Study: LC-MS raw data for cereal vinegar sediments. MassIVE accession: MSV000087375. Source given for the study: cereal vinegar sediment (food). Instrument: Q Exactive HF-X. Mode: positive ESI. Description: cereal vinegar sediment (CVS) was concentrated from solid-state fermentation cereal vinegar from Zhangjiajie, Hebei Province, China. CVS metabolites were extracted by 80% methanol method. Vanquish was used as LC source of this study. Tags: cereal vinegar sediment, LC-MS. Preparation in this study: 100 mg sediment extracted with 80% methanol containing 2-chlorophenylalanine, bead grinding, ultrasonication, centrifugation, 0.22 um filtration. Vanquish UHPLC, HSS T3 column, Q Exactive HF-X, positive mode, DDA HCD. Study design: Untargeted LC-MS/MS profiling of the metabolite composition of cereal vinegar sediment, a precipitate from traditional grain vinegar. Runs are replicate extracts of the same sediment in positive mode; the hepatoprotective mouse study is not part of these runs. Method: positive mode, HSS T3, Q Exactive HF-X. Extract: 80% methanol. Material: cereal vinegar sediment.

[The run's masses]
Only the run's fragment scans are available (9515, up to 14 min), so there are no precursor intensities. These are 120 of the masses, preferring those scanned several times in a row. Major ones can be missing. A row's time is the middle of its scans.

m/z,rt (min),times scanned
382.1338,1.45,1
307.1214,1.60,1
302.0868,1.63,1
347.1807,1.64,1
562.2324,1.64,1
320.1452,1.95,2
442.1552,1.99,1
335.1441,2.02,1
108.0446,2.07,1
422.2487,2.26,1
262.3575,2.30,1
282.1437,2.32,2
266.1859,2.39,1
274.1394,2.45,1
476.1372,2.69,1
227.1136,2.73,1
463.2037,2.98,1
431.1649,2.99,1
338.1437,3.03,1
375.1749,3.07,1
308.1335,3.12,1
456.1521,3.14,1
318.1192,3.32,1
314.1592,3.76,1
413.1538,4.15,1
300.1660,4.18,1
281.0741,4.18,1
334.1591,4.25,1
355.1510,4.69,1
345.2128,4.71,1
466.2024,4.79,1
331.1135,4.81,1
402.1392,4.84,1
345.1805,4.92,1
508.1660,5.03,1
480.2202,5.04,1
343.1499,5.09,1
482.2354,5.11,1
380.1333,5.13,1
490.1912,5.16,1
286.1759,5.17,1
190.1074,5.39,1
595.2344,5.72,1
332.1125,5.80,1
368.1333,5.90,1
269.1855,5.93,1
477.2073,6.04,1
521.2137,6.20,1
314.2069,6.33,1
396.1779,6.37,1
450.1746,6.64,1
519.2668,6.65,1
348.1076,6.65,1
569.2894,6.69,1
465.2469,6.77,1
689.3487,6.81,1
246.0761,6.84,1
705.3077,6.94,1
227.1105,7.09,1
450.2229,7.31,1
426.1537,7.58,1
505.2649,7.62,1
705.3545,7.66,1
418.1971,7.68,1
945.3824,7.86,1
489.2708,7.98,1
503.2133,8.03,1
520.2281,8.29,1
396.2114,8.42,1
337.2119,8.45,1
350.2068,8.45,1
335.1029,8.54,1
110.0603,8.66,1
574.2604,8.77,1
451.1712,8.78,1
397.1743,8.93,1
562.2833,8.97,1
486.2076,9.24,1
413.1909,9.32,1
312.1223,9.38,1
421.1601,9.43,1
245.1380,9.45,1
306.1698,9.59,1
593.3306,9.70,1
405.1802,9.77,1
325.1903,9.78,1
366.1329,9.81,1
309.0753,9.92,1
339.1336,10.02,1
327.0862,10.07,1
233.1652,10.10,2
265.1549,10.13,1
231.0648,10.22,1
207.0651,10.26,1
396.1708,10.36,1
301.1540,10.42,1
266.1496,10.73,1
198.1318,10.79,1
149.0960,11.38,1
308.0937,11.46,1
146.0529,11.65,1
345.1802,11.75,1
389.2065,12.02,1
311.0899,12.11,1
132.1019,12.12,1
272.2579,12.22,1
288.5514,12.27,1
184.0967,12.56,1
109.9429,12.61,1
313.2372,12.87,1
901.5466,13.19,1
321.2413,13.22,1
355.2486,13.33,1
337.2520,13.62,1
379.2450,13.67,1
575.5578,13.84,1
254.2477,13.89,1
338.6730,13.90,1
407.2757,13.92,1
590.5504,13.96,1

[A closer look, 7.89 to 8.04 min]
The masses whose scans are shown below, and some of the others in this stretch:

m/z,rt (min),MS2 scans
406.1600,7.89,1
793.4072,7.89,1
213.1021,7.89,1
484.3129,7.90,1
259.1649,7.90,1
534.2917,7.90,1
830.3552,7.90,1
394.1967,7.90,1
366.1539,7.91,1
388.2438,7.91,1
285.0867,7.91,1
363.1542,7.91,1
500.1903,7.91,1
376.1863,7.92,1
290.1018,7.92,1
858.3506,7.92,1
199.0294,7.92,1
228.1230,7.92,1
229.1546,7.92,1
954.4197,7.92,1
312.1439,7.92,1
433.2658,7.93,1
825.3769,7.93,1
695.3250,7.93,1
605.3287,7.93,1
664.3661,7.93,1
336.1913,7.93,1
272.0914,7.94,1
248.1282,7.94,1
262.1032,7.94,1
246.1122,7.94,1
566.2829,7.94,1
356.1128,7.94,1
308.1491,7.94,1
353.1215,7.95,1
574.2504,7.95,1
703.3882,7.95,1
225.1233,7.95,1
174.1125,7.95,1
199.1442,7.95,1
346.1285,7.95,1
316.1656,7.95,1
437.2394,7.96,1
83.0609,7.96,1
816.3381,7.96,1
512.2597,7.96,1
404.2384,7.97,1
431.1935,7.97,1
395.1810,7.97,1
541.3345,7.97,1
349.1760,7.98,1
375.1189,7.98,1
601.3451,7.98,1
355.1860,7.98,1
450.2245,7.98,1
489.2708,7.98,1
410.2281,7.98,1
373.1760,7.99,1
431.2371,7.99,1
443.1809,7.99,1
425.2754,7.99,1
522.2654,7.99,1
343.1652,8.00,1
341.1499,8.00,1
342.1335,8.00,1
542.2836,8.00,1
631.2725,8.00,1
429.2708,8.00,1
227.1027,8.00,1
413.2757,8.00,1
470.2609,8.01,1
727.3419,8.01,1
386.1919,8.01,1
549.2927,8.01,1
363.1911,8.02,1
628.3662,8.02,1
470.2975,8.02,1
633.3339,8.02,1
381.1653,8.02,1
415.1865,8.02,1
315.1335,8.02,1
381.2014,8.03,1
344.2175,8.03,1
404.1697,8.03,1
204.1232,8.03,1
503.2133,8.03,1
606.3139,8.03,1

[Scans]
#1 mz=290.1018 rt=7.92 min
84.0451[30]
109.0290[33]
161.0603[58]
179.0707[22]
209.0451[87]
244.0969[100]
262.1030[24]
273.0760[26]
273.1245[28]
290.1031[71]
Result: Likely formula C15H15NO5 ([M+H]+, ion C15H16NO5+).
Annotated peaks: 84.0451 = C4H6NO+; 109.0290 = C6H5O2+ (C9H11NO3 lost); 161.0603 = C10H9O2+ (C5H7NO3 lost); 179.0707 = C10H11O3+ (C5H5NO2 lost); 209.0451 = C10H9O5+ (C5H7N lost); 273.0760 = C15H13O5+ (NH3 lost); 290.1031 = precursor

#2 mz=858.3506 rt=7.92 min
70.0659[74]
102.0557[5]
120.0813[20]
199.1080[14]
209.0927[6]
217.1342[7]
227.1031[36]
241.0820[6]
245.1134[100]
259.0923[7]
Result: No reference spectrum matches. No formula scored well. By mass alone: 120.0813 C8H10N+, 70.0659 C4H8N+. Possible markers: 120.0813 (phenylalanine immonium), 70.0659 (proline immonium).

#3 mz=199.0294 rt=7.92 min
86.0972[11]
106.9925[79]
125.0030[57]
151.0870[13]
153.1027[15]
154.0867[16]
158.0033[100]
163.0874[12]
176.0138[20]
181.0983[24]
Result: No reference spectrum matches. No formula scored well.

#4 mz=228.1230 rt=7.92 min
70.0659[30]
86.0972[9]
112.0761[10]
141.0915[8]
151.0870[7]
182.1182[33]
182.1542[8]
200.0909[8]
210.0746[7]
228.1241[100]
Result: Likely formula C11H17NO4 ([M+H]+, ion C11H18NO4+). Class: Carboxylic acids and derivatives.
Annotated peaks: 70.0659 = C4H8N+ (C7H10O4 lost); 86.0972 = C5H12N+ (C6H6O4 lost); 112.0761 = C6H10NO+ (C5H8O3 lost); 141.0915 = C8H13O2+ (C3H5NO2 lost); 182.1182 = C10H16NO2+ (CH2O2 lost); 228.1241 = precursor

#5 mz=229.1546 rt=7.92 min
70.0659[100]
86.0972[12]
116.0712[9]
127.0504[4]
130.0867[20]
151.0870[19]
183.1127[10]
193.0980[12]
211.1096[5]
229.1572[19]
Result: The ion is C11H21N2O3+. Class: Carboxylic acids and derivatives.
Annotated peaks: 70.0659 = C4H8N+ (C7H13NO3 lost); 86.0972 = C5H12N+ (C6H9NO3 lost); 116.0712 = C5H10NO2+ (C6H11NO lost); 127.0504 = C5H7N2O2+ (C6H14O lost); 130.0867 = C6H12NO2+ (C5H9NO lost); 151.0870 = C8H11N2O+; 183.1127 = C9H15N2O2+ (C2H6O lost); 229.1572 = precursor

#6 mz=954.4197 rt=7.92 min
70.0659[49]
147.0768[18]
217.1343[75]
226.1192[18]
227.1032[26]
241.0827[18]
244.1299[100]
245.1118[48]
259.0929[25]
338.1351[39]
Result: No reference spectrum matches. No formula scored well. By mass alone: 147.0768 C5H11N2O3+, 70.0659 C4H8N+. Possible markers: 70.0659 (proline immonium).

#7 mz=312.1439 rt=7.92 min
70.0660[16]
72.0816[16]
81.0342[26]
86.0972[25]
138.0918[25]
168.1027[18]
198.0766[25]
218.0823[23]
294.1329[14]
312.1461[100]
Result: Likely formula C15H21NO6 ([M+H]+, ion C15H22NO6+).
Annotated peaks: 70.0660 = C4H8N+; 72.0816 = C4H10N+; 81.0342 = C5H5O+; 86.0972 = C5H12N+; 138.0918 = C8H12NO+ (C7H10O5 lost); 168.1027 = C9H14NO2+ (C6H8O4 lost); 198.0766 = C9H12NO4+ (C6H10O2 lost); 218.0823 = C12H12NO3+; 312.1461 = precursor

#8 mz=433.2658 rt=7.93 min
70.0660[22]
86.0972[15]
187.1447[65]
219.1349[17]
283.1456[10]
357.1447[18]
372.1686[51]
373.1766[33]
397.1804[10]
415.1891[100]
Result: Best ion formula, uncertain: C19H37N4O7+. Another ion of the same compound would help confirm this.

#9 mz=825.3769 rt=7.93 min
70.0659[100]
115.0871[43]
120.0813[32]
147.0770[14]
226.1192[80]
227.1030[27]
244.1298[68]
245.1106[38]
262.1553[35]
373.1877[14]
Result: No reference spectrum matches. No formula scored well. By mass alone: 147.0770 C5H11N2O3+, 120.0813 C8H10N+, 115.0871 C5H11N2O+, 70.0659 C4H8N+. Possible markers: 120.0813 (phenylalanine immonium), 70.0659 (proline immonium).

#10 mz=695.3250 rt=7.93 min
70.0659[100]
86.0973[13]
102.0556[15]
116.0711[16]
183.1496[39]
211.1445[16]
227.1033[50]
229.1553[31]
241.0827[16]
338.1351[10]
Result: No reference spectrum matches. No formula scored well. By mass alone: 116.0711 C5H10NO2+, 102.0556 C4H8NO2+, 86.0973 C5H12N+, 70.0659 C4H8N+. Possible markers: 70.0659 (proline immonium).

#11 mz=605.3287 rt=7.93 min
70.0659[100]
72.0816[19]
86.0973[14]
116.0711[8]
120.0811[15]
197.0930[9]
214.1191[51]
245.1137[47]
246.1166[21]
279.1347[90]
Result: Likely formula C29H44N6O8 ([M+H]+, ion C29H45N6O8+). Class: Polypeptides.
Annotated peaks: 70.0659 = C4H8N+; 72.0816 = C4H10N+; 86.0973 = C5H12N+; 116.0711 = C5H10NO2+; 120.0811 = C8H10N+; 197.0930 = C9H13N2O3+; 214.1191 = C9H16N3O3+; 245.1137 = C10H17N2O5+; 279.1347 = C14H19N2O4+

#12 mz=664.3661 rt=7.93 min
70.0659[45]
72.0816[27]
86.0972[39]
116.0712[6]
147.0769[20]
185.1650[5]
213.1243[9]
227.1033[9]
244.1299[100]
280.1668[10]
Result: The ion is C31H50N7O9+.
Annotated peaks: 70.0659 = C4H8N+; 72.0816 = C4H10N+; 86.0972 = C5H12N+; 116.0712 = C5H10NO2+; 147.0769 = C5H11N2O3+; 185.1650 = C10H21N2O+; 213.1243 = C10H17N2O3+; 227.1033 = C10H15N2O4+; 244.1299 = C10H18N3O4+; 280.1668 = C14H22N3O3+

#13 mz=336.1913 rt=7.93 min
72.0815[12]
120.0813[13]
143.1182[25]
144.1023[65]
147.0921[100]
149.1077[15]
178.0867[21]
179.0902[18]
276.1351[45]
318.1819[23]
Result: Likely formula C17H25N3O4 ([M+H]+, ion C17H26N3O4+).
Annotated peaks: 72.0815 = C4H10N+; 120.0813 = C8H10N+; 143.1182 = C7H15N2O+ (C10H11NO3 lost); 144.1023 = C7H14NO2+ (C10H12N2O2 lost); 147.0921 = C9H11N2+ (C8H15NO4 lost); 149.1077 = C9H13N2+ (C8H13NO4 lost); 178.0867 = C10H12NO2+ (C7H14N2O2 lost); 276.1351 = C14H18N3O3+ (C3H8O lost); 318.1819 = C17H24N3O3+ (H2O lost)

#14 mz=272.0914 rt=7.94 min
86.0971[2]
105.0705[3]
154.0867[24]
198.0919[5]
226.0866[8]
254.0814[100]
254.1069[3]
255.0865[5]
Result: The ion is C15H14NO4+.
Annotated peaks: 198.0919 = C13H12NO+ (C2H2O3 lost); 226.0866 = C14H12NO2+ (CH2O2 lost); 254.0814 = C15H12NO3+ (H2O lost)

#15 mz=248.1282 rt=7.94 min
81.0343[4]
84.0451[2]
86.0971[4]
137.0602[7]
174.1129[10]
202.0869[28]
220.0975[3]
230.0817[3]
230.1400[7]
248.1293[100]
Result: Best ion formula, uncertain: C14H18NO3+.
Annotated peaks: 81.0343 = C5H5O+ (C9H13NO2 lost); 84.0451 = C4H6NO+ (C10H12O2 lost); 86.0971 = C5H12N+ (C9H6O3 lost); 137.0602 = C8H9O2+ (C6H9NO lost); 202.0869 = C12H12NO2+ (C2H6O lost); 220.0975 = C12H14NO3+ (C2H4 lost); 248.1293 = precursor

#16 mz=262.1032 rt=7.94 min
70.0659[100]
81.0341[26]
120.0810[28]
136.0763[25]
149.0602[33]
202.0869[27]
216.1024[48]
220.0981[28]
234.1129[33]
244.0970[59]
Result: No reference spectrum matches. No formula scored well. By mass alone: 136.0763 C8H10NO+, 120.0810 C8H10N+, 81.0341 C5H5O+, 70.0659 C4H8N+. Possible markers: 136.0763 (tyrosine immonium), 120.0810 (phenylalanine immonium), 70.0659 (proline immonium).

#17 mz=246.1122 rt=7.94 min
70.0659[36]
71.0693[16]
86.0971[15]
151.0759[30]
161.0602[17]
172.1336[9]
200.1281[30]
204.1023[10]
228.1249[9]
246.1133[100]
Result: The ion is C14H16NO3+.
Annotated peaks: 70.0659 = C4H8N+ (C10H8O3 lost); 151.0759 = C9H11O2+ (C5H5NO lost); 161.0602 = C10H9O2+ (C4H7NO lost); 204.1023 = C12H14NO2+ (C2H2O lost); 246.1133 = precursor

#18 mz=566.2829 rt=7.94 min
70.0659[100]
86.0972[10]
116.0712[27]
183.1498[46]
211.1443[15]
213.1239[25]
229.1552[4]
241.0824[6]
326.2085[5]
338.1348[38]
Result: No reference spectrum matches. No formula scored well. By mass alone: 116.0712 C5H10NO2+, 86.0972 C5H12N+, 70.0659 C4H8N+. Possible markers: 70.0659 (proline immonium).

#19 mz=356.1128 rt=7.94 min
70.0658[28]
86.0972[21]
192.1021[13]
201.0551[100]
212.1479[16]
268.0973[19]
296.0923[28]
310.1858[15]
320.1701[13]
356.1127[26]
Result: Ion C19H18NO6+; neutral C19H17NO6, RDBE 12; structure open.
Annotated peaks: 70.0658 = C4H8N+; 192.1021 = C11H14NO2+ (C8H4O4 lost); 201.0551 = C12H9O3+ (C7H9NO3 lost); 268.0973 = C16H14NO3+ (C3H4O3 lost); 296.0923 = C17H14NO4+ (C2H4O2 lost); 356.1127 = precursor

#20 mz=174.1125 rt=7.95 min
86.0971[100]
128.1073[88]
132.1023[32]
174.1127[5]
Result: The ion is C8H16NO3+. Class: Carboxylic acids and derivatives.
Annotated peaks: 86.0971 = C5H12N+ (C3H4O3 lost); 128.1073 = C7H14NO+ (CH2O2 lost); 132.1023 = C6H14NO2+ (C2H2O lost); 174.1127 = precursor

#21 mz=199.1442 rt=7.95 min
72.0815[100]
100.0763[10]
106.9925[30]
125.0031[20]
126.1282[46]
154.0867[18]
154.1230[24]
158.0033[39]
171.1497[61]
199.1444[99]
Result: The ion is C10H19N2O2+.
Annotated peaks: 72.0815 = C4H10N+ (C6H9NO2 lost); 100.0763 = C5H10NO+ (C5H9NO lost); 126.1282 = C8H16N+ (C2H3NO2 lost); 154.0867 = C8H12NO2+ (C2H7N lost); 154.1230 = C9H16NO+ (CH3NO lost); 171.1497 = C9H19N2O+ (CO lost); 199.1444 = precursor

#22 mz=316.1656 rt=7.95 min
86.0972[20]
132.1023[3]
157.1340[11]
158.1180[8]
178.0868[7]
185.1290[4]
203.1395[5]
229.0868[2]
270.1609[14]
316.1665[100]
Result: Likely formula C17H21N3O3 ([M+H]+, ion C17H22N3O3+). Class: Carboxylic acids and derivatives.
Annotated peaks: 86.0972 = C5H12N+; 132.1023 = C6H14NO2+ (C11H8N2O lost); 157.1340 = C8H17N2O+ (C9H5NO2 lost); 158.1180 = C8H16NO2+ (C9H6N2O lost); 178.0868 = C10H12NO2+ (C7H10N2O lost); 185.1290 = C9H17N2O2+ (C8H5NO lost); 229.0868 = C14H13O3+ (C3H9N3 lost); 270.1609 = C16H20N3O+ (CH2O2 lost); 316.1665 = precursor

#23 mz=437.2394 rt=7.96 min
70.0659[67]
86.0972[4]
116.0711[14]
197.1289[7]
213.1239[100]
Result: Likely formula C21H32N4O6 ([M+H]+, ion C21H33N4O6+). Class: Polypeptides.
Annotated peaks: 70.0659 = C4H8N+; 86.0972 = C5H12N+; 116.0711 = C5H10NO2+; 197.1289 = C10H17N2O2+; 213.1239 = C10H17N2O3+
Structure candidates for C21H32N4O6 [M+H]+, most likely first: CCC(C)C(NC(=O)C1CCC(=O)N1)C(=O)N1CCCC1C(=O)N1CCCC1C(=O)O (in silico), p=7%; CC(C)CC(NC(=O)C1CCC(=O)N1)C(=O)N1CCCC1C(=O)N1CCCC1C(=O)O (in silico), p=4%; something else, p=89%

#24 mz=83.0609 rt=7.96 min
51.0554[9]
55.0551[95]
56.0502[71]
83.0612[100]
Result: Likely formula C4H6N2 ([M+H]+, ion C4H7N2+).

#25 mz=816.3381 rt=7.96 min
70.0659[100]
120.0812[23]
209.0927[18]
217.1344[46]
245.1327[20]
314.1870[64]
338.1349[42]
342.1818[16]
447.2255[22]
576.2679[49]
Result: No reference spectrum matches. No formula scored well. By mass alone: 120.0812 C8H10N+, 70.0659 C4H8N+. Possible markers: 120.0812 (phenylalanine immonium), 70.0659 (proline immonium).

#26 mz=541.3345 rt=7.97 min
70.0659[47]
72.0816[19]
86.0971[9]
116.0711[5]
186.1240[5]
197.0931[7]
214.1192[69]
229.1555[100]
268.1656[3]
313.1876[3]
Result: The ion is C25H45N6O7+.
Annotated peaks: 70.0659 = C4H8N+; 72.0816 = C4H10N+; 86.0971 = C5H12N+; 116.0711 = C5H10NO2+; 186.1240 = C8H16N3O2+; 197.0931 = C9H13N2O3+; 214.1192 = C9H16N3O3+; 229.1555 = C11H21N2O3+

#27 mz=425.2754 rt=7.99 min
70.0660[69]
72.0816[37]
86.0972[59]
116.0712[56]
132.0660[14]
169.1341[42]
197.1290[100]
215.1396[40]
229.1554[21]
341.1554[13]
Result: Likely formula C21H36N4O5 ([M+H]+, ion C21H37N4O5+).
Annotated peaks: 70.0660 = C4H8N+; 72.0816 = C4H10N+; 86.0972 = C5H12N+; 116.0712 = C5H10NO2+; 132.0660 = C5H10NO3+; 169.1341 = C9H17N2O+; 197.1290 = C10H17N2O2+; 215.1396 = C10H19N2O3+; 229.1554 = C11H21N2O3+ (C10H16N2O2 lost)

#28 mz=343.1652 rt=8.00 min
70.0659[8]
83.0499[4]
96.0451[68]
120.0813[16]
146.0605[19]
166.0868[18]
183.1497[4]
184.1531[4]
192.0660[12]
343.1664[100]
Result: The ion is C19H23N2O4+. Class: Carboxylic acids and derivatives.
Annotated peaks: 70.0659 = C4H8N+; 83.0499 = C5H7O+; 96.0451 = C5H6NO+; 120.0813 = C8H10N+; 146.0605 = C9H8NO+ (C10H15NO3 lost); 166.0868 = C9H12NO2+ (C10H11NO2 lost); 192.0660 = C10H10NO3+ (C9H13NO lost); 343.1664 = precursor

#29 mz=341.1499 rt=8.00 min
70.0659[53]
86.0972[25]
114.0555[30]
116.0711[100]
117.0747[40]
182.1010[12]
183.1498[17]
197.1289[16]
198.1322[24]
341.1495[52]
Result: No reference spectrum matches. No formula scored well. By mass alone: 116.0711 C5H10NO2+, 114.0555 C5H8NO2+, 86.0972 C5H12N+, 70.0659 C4H8N+. Possible markers: 86.0972 (leucine or isoleucine immonium), 70.0659 (proline immonium).

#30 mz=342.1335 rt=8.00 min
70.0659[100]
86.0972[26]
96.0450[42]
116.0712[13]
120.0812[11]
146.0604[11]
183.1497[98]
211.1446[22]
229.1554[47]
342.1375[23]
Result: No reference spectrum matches. No formula scored well. By mass alone: 120.0812 C8H10N+, 116.0712 C5H10NO2+, 96.0450 C5H6NO+, 86.0972 C5H12N+, 70.0659 C4H8N+. Possible markers: 86.0972 (leucine or isoleucine immonium), 70.0659 (proline immonium).

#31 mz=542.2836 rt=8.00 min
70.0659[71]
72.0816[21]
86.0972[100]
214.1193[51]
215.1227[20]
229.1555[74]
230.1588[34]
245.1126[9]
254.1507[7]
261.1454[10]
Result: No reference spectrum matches. No formula scored well. By mass alone: 86.0972 C5H12N+, 72.0816 C4H10N+, 70.0659 C4H8N+. Possible markers: 86.0972 (leucine or isoleucine immonium), 70.0659 (proline immonium).

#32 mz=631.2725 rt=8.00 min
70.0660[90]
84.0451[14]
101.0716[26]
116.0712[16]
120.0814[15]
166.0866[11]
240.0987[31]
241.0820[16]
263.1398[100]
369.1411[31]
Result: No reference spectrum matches. No formula scored well. By mass alone: 120.0814 C8H10N+, 116.0712 C5H10NO2+, 101.0716 C4H9N2O+, 84.0451 C4H6NO+, 70.0660 C4H8N+. Possible markers: 70.0660 (proline immonium).

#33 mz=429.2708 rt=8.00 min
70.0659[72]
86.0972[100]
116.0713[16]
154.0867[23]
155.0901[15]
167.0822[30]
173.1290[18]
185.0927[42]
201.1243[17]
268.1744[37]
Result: Likely formula C20H36N4O6 ([M+H]+, ion C20H37N4O6+).
Annotated peaks: 70.0659 = C4H8N+; 86.0972 = C5H12N+; 116.0713 = C5H10NO2+; 154.0867 = C8H12NO2+; 167.0822 = C8H11N2O2+; 173.1290 = C8H17N2O2+; 185.0927 = C8H13N2O3+; 201.1243 = C9H17N2O3+

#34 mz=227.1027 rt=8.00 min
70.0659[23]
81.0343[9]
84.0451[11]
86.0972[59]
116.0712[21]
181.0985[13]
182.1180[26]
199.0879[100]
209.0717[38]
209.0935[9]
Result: Best ion formula, uncertain: C10H15N2O4+. Possibly formed in the source.

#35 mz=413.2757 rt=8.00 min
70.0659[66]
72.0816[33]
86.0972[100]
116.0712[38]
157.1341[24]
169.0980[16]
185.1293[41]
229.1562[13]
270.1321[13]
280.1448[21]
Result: Likely formula C20H36N4O5 ([M+H]+, ion C20H37N4O5+). Class: Polypeptides.
Annotated peaks: 70.0659 = C4H8N+; 72.0816 = C4H10N+; 86.0972 = C5H12N+; 116.0712 = C5H10NO2+; 157.1341 = C8H17N2O+; 169.0980 = C8H13N2O2+; 185.1293 = C9H17N2O2+; 229.1562 = C11H21N2O3+ (C9H16N2O2 lost)

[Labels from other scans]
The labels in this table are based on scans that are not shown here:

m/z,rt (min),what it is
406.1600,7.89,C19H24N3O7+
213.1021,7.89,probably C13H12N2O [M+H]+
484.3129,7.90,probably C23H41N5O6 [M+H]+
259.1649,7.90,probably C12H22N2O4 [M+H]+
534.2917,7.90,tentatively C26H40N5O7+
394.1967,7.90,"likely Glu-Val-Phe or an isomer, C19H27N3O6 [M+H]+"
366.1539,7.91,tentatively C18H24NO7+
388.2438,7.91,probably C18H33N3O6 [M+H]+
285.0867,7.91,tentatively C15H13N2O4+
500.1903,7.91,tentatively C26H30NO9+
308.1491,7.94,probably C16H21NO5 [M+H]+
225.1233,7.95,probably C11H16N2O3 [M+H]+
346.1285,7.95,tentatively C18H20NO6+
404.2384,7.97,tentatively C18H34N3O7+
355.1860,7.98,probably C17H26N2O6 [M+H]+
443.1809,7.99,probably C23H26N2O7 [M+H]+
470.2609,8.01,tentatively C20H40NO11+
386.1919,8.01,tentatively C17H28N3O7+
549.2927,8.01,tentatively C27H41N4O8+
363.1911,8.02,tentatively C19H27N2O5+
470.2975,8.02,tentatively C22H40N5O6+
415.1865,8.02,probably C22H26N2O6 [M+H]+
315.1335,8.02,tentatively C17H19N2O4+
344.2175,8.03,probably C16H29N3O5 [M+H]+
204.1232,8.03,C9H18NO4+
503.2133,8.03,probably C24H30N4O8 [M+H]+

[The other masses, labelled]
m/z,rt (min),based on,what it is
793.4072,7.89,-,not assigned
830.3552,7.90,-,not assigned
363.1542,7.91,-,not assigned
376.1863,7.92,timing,probably [M+H-H2O]+ of the molecule that gives 394.1967 (likely Glu-Val-Phe or an isomer)
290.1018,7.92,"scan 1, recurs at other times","probably C15H15NO5 [M+H]+ (perhaps background, or a peak's tail)"
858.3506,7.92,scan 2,not assigned
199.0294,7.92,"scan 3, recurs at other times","not assigned (perhaps background, or a peak's tail)"
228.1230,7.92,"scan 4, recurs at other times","probably C11H17NO4 [M+H]+ (perhaps background, or a peak's tail)"
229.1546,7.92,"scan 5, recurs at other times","C11H21N2O3+ (perhaps background, or a peak's tail)"
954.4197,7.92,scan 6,not assigned
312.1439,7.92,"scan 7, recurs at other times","probably C15H21NO6 [M+H]+ (perhaps background, or a peak's tail)"
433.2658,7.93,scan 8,tentatively C19H37N4O7+
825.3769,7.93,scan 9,not assigned
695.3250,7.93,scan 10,not assigned
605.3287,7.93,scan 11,probably C29H44N6O8 [M+H]+
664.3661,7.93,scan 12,C31H50N7O9+
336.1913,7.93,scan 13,probably C17H25N3O4 [M+H]+
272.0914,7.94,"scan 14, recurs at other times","C15H14NO4+ (perhaps background, or a peak's tail)"
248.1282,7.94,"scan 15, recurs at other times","tentatively C14H18NO3+ (perhaps background, or a peak's tail)"
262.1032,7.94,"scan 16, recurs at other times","not assigned (perhaps background, or a peak's tail)"
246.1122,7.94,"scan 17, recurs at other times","C14H16NO3+ (perhaps background, or a peak's tail)"
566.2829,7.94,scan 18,not assigned
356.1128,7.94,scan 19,C19H18NO6+
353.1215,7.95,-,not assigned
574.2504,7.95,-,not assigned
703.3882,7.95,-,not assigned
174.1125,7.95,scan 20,C8H16NO3+
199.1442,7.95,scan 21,C10H19N2O2+
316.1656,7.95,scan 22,probably C17H21N3O3 [M+H]+
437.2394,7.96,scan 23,probably C21H32N4O6 [M+H]+
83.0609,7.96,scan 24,probably C4H6N2 [M+H]+
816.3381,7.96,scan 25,not assigned
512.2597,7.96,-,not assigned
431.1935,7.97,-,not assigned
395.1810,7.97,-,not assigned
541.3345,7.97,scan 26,C25H45N6O7+
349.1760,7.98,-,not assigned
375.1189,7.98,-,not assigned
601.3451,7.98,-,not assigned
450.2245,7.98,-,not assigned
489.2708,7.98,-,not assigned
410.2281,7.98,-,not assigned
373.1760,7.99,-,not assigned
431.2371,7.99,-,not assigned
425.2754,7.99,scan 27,probably C21H36N4O5 [M+H]+
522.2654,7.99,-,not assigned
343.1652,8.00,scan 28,C19H23N2O4+
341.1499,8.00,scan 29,not assigned
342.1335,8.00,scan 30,not assigned
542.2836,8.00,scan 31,not assigned
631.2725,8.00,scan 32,not assigned
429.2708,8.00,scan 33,probably C20H36N4O6 [M+H]+
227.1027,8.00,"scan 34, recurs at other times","tentatively C10H15N2O4+ (perhaps background, or a peak's tail)"
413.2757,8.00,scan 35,probably C20H36N4O5 [M+H]+
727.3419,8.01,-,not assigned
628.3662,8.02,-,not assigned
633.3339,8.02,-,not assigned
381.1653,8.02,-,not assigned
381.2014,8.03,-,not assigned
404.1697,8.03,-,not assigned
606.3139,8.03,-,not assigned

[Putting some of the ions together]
- At 7.90 min, 2 masses probably come from one molecule, likely Glu-Val-Phe or an isomer (C19H27N3O6): 394.1967 [M+H]+ and 376.1863 [M+H-H2O]+.